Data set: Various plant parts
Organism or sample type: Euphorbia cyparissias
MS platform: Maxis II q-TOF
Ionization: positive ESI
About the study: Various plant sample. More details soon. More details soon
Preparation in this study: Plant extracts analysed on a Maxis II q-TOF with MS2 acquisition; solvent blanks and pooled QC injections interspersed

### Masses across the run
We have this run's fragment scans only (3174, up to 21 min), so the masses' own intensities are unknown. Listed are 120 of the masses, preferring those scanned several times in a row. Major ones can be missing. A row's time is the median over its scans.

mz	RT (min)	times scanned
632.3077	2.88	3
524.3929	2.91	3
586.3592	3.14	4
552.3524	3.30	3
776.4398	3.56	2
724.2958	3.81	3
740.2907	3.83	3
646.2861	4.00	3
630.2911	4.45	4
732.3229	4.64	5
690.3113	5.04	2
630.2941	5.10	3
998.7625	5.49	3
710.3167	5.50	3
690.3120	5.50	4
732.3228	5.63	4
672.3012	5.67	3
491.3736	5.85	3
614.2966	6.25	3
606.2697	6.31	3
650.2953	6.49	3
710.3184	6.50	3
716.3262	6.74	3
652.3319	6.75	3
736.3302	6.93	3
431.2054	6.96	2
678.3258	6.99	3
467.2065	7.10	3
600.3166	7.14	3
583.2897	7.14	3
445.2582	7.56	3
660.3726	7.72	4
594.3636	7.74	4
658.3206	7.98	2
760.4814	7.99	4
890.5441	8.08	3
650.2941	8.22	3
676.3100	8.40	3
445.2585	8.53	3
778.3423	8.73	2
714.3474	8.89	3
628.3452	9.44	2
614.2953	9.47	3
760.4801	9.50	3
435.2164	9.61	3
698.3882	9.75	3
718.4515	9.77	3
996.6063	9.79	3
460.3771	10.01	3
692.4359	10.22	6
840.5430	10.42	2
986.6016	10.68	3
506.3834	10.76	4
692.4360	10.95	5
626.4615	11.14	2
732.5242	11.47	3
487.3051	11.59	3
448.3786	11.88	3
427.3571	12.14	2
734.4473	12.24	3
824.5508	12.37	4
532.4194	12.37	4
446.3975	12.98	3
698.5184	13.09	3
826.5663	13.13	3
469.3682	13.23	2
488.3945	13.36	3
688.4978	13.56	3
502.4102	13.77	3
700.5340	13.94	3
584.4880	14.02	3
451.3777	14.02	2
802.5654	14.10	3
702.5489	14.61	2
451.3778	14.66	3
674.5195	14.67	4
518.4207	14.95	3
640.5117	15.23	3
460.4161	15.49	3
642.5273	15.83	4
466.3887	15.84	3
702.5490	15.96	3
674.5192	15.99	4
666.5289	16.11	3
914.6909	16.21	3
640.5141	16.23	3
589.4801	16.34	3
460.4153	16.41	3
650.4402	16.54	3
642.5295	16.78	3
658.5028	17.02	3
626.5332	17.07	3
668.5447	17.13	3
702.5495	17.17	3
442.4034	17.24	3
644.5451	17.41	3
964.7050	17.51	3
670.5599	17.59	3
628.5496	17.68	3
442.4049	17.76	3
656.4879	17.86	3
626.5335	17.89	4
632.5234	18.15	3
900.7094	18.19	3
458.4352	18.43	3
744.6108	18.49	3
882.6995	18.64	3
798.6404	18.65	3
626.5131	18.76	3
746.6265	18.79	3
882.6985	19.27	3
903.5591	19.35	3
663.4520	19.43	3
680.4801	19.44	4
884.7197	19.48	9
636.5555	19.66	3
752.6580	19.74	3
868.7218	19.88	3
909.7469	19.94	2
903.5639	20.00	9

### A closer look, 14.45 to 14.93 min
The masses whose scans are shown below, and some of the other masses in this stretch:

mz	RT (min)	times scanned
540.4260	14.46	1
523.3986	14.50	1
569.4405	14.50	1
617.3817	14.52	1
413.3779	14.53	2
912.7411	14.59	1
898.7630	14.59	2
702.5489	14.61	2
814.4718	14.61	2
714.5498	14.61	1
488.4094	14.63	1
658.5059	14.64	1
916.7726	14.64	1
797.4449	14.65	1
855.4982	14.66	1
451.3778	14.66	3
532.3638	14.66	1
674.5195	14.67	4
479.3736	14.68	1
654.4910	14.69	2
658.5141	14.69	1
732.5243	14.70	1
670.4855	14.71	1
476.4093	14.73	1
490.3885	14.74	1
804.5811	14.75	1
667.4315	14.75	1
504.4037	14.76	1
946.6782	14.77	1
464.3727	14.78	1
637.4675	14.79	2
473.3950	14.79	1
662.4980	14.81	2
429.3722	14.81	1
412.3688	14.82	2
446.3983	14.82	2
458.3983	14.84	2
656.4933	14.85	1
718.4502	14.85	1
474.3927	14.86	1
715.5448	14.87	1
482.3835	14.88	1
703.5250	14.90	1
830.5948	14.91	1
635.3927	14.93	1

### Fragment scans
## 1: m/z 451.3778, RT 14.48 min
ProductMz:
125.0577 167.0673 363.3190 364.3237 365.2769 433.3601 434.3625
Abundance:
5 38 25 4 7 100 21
Tentative composition C28H51O4+. This scan alone may not settle the call. Some main peaks are unassigned, so the spectrum may be mixed.

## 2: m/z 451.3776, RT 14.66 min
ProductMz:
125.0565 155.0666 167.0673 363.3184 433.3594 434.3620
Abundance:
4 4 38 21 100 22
Tentative composition C28H51O4+. This scan alone may not settle the call. Some main peaks are unassigned, so the spectrum may be mixed.

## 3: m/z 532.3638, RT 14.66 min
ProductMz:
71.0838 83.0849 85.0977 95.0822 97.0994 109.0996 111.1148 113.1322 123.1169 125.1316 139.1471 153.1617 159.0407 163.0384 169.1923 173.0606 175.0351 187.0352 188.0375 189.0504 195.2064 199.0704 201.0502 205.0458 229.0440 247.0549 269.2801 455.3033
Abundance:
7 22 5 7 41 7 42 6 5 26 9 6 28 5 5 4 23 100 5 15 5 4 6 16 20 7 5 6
Small ions: 139.1471 C10H19+, 125.1316 C9H17+, 111.1148 C8H15+, 97.0994 C7H13+, 83.0849 C6H11+.

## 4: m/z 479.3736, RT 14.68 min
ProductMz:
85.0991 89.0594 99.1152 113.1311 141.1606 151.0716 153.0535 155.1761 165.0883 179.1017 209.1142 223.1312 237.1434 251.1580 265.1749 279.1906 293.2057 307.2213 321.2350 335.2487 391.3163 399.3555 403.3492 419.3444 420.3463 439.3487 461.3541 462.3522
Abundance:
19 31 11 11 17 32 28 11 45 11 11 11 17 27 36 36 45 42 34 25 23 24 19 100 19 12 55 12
Tentative composition C29H51O5+. This scan alone may not settle the call. Some main peaks are unassigned, so the spectrum may be mixed.

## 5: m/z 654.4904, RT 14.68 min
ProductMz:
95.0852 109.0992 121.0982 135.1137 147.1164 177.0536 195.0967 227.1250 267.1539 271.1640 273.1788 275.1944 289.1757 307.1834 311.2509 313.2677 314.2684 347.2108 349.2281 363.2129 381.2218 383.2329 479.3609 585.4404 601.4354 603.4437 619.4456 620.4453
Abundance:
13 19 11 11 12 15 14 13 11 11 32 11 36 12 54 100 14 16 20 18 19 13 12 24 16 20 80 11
Tentative composition C37H68NO8+. This scan alone may not settle the call. Some main peaks are unassigned, so the spectrum may be mixed.

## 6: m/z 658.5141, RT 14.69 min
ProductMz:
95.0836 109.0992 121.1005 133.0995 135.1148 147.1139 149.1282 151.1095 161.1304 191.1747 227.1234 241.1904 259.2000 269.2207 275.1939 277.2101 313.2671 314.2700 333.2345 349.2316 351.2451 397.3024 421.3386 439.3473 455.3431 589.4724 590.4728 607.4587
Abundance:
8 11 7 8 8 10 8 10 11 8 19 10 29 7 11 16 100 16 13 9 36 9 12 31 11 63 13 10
Tentative composition C37H70NO8+. The selected precursor is its M+2 isotope peak.

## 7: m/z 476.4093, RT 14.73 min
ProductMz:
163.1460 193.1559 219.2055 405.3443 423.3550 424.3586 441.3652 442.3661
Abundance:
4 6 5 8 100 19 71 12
Ion C30H54NO3+, likely [M+NH4]+ of C30H50O3; structure open.

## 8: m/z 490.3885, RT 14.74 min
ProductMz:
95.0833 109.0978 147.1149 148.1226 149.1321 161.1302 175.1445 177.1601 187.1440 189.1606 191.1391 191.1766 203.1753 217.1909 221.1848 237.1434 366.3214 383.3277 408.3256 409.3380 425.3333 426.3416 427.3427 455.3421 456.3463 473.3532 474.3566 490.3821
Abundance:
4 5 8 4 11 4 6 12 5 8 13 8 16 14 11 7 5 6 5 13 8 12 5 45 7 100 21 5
Tentative composition C30H52NO4+.

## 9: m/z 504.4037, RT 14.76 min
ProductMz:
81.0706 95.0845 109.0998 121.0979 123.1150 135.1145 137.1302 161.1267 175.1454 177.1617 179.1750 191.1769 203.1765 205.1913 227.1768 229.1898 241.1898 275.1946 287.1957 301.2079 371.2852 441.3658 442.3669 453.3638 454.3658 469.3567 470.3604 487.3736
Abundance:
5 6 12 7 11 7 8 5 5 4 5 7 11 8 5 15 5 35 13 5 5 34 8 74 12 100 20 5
Ion formula C31H54NO4+; adduct and structure open. This scan alone may not settle the call.

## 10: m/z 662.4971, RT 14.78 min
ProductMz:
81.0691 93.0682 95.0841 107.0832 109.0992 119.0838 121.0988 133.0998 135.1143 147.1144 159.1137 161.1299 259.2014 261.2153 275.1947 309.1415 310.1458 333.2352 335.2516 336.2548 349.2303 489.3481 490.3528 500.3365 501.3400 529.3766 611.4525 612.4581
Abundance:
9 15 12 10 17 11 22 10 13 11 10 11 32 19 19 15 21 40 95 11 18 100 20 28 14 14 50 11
Tentative composition C37H69NNaO7+. Another ion of the same compound would help confirm this. Estimated probability 0.86.

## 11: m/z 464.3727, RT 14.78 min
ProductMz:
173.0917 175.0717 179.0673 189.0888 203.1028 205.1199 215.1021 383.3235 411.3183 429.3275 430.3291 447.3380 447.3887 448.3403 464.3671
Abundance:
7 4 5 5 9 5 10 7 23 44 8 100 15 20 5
Tentative composition C28H50NO4+.

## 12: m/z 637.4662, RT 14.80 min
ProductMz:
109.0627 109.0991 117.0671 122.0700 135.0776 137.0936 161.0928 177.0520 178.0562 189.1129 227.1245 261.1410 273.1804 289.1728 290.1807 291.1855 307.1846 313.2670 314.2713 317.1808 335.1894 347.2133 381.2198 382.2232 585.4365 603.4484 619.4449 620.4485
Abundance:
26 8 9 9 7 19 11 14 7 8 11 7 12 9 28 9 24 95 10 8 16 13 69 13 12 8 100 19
Tentative composition C37H65O8+. Another ion of the same compound would help confirm this. Some main peaks are unassigned, so the spectrum may be mixed.

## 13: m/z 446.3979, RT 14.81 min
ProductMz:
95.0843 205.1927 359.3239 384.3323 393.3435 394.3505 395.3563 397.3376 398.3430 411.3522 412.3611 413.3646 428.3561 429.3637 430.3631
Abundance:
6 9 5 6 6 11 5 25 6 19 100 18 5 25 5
Ion formula C29H52NO2+; adduct and structure open. Estimated probability 0.98.

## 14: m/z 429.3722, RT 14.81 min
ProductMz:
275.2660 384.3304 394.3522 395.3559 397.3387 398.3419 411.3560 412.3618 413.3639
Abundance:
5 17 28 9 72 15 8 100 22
Tentative composition C29H49O2+. This scan alone may not settle the call. Some main peaks are unassigned, so the spectrum may be mixed.

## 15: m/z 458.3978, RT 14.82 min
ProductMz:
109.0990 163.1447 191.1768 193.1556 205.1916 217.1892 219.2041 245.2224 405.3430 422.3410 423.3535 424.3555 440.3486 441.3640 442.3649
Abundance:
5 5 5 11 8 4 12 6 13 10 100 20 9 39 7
Ion C30H52NO2+, likely [M+NH4]+ of C30H48O2; structure open.

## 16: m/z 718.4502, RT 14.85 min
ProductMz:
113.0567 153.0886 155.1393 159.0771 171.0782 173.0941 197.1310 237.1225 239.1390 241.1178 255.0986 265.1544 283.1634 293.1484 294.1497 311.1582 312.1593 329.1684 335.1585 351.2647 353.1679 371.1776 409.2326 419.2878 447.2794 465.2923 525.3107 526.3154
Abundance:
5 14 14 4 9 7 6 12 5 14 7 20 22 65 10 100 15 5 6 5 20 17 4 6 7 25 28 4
Tentative composition C40H64NO10+. Estimated probability 0.57.

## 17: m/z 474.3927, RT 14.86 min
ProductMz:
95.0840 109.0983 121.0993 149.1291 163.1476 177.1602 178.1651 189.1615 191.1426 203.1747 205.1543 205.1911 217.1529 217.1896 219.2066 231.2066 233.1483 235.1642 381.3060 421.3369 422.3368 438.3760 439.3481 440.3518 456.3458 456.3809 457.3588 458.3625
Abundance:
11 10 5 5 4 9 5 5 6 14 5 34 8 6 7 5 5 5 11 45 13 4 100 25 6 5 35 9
Formula candidates: C25H52N3O5+ 0.62. If right, neutral C25H51N3O5, [M+H]+.

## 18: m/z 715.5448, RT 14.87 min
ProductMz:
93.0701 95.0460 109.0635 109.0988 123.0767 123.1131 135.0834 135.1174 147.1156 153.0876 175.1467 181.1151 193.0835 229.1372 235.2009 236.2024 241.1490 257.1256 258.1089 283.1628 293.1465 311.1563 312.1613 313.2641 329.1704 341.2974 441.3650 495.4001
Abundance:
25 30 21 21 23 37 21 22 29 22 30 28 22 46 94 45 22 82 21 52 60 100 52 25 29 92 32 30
Small ions: 135.1174 C10H15+.

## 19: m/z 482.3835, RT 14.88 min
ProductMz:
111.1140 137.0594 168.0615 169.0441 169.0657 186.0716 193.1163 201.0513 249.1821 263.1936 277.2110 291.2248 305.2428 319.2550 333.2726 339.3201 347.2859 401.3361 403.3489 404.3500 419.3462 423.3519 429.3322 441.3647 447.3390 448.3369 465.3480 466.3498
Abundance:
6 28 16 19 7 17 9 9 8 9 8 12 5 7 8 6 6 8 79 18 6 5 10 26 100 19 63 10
Ion formula C28H52NO5+; adduct and structure open. This scan alone may not settle the call. Some main peaks are unassigned, so the spectrum may be mixed.

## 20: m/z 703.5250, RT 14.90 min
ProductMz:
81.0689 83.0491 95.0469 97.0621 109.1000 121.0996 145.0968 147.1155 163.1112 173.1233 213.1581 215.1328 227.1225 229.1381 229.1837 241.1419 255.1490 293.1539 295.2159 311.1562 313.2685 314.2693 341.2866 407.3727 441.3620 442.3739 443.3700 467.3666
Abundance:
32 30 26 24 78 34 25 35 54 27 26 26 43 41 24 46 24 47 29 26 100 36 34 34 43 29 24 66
No annotation.

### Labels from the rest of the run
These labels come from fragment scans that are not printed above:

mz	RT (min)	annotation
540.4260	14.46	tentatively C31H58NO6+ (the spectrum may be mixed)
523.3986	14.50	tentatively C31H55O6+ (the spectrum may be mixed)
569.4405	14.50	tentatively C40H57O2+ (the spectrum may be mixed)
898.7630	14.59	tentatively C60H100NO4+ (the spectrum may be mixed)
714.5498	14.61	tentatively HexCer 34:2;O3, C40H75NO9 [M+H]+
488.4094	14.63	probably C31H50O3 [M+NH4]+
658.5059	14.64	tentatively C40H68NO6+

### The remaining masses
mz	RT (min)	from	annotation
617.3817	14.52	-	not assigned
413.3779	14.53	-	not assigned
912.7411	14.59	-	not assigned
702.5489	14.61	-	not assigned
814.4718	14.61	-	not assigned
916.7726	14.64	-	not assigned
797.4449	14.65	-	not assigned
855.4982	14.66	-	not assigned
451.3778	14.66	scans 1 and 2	tentatively C28H51O4+ (the spectrum may be mixed)
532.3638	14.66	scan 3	not assigned
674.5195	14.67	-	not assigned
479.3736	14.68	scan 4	tentatively C29H51O5+ (the spectrum may be mixed)
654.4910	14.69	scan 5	tentatively C37H68NO8+ (the spectrum may be mixed)
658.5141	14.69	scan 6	perhaps an isotope peak of C37H70NO8+
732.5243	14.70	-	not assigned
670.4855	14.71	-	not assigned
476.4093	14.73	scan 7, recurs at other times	probably C30H50O3 [M+NH4]+ (perhaps background, or a peak's tail)
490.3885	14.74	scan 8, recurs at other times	tentatively C30H52NO4+ (perhaps background, or a peak's tail)
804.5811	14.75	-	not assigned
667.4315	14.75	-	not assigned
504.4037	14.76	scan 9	probably C31H54NO4+
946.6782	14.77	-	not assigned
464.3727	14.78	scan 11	tentatively C28H50NO4+
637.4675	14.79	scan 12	tentatively C37H65O8+ (the spectrum may be mixed)
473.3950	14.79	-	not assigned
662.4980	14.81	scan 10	tentatively C37H69NNaO7+
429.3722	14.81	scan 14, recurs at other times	tentatively C29H49O2+ (the spectrum may be mixed) (perhaps background, or a peak's tail)
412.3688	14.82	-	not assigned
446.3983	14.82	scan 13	C29H52NO2+
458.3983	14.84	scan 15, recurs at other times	probably C30H48O2 [M+NH4]+ (perhaps background, or a peak's tail)
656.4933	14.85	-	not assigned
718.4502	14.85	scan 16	tentatively C40H64NO10+
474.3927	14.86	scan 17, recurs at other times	not assigned (perhaps background, or a peak's tail)
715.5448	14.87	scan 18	not assigned
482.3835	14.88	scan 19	probably C28H52NO5+ (the spectrum may be mixed)
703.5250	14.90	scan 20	not assigned
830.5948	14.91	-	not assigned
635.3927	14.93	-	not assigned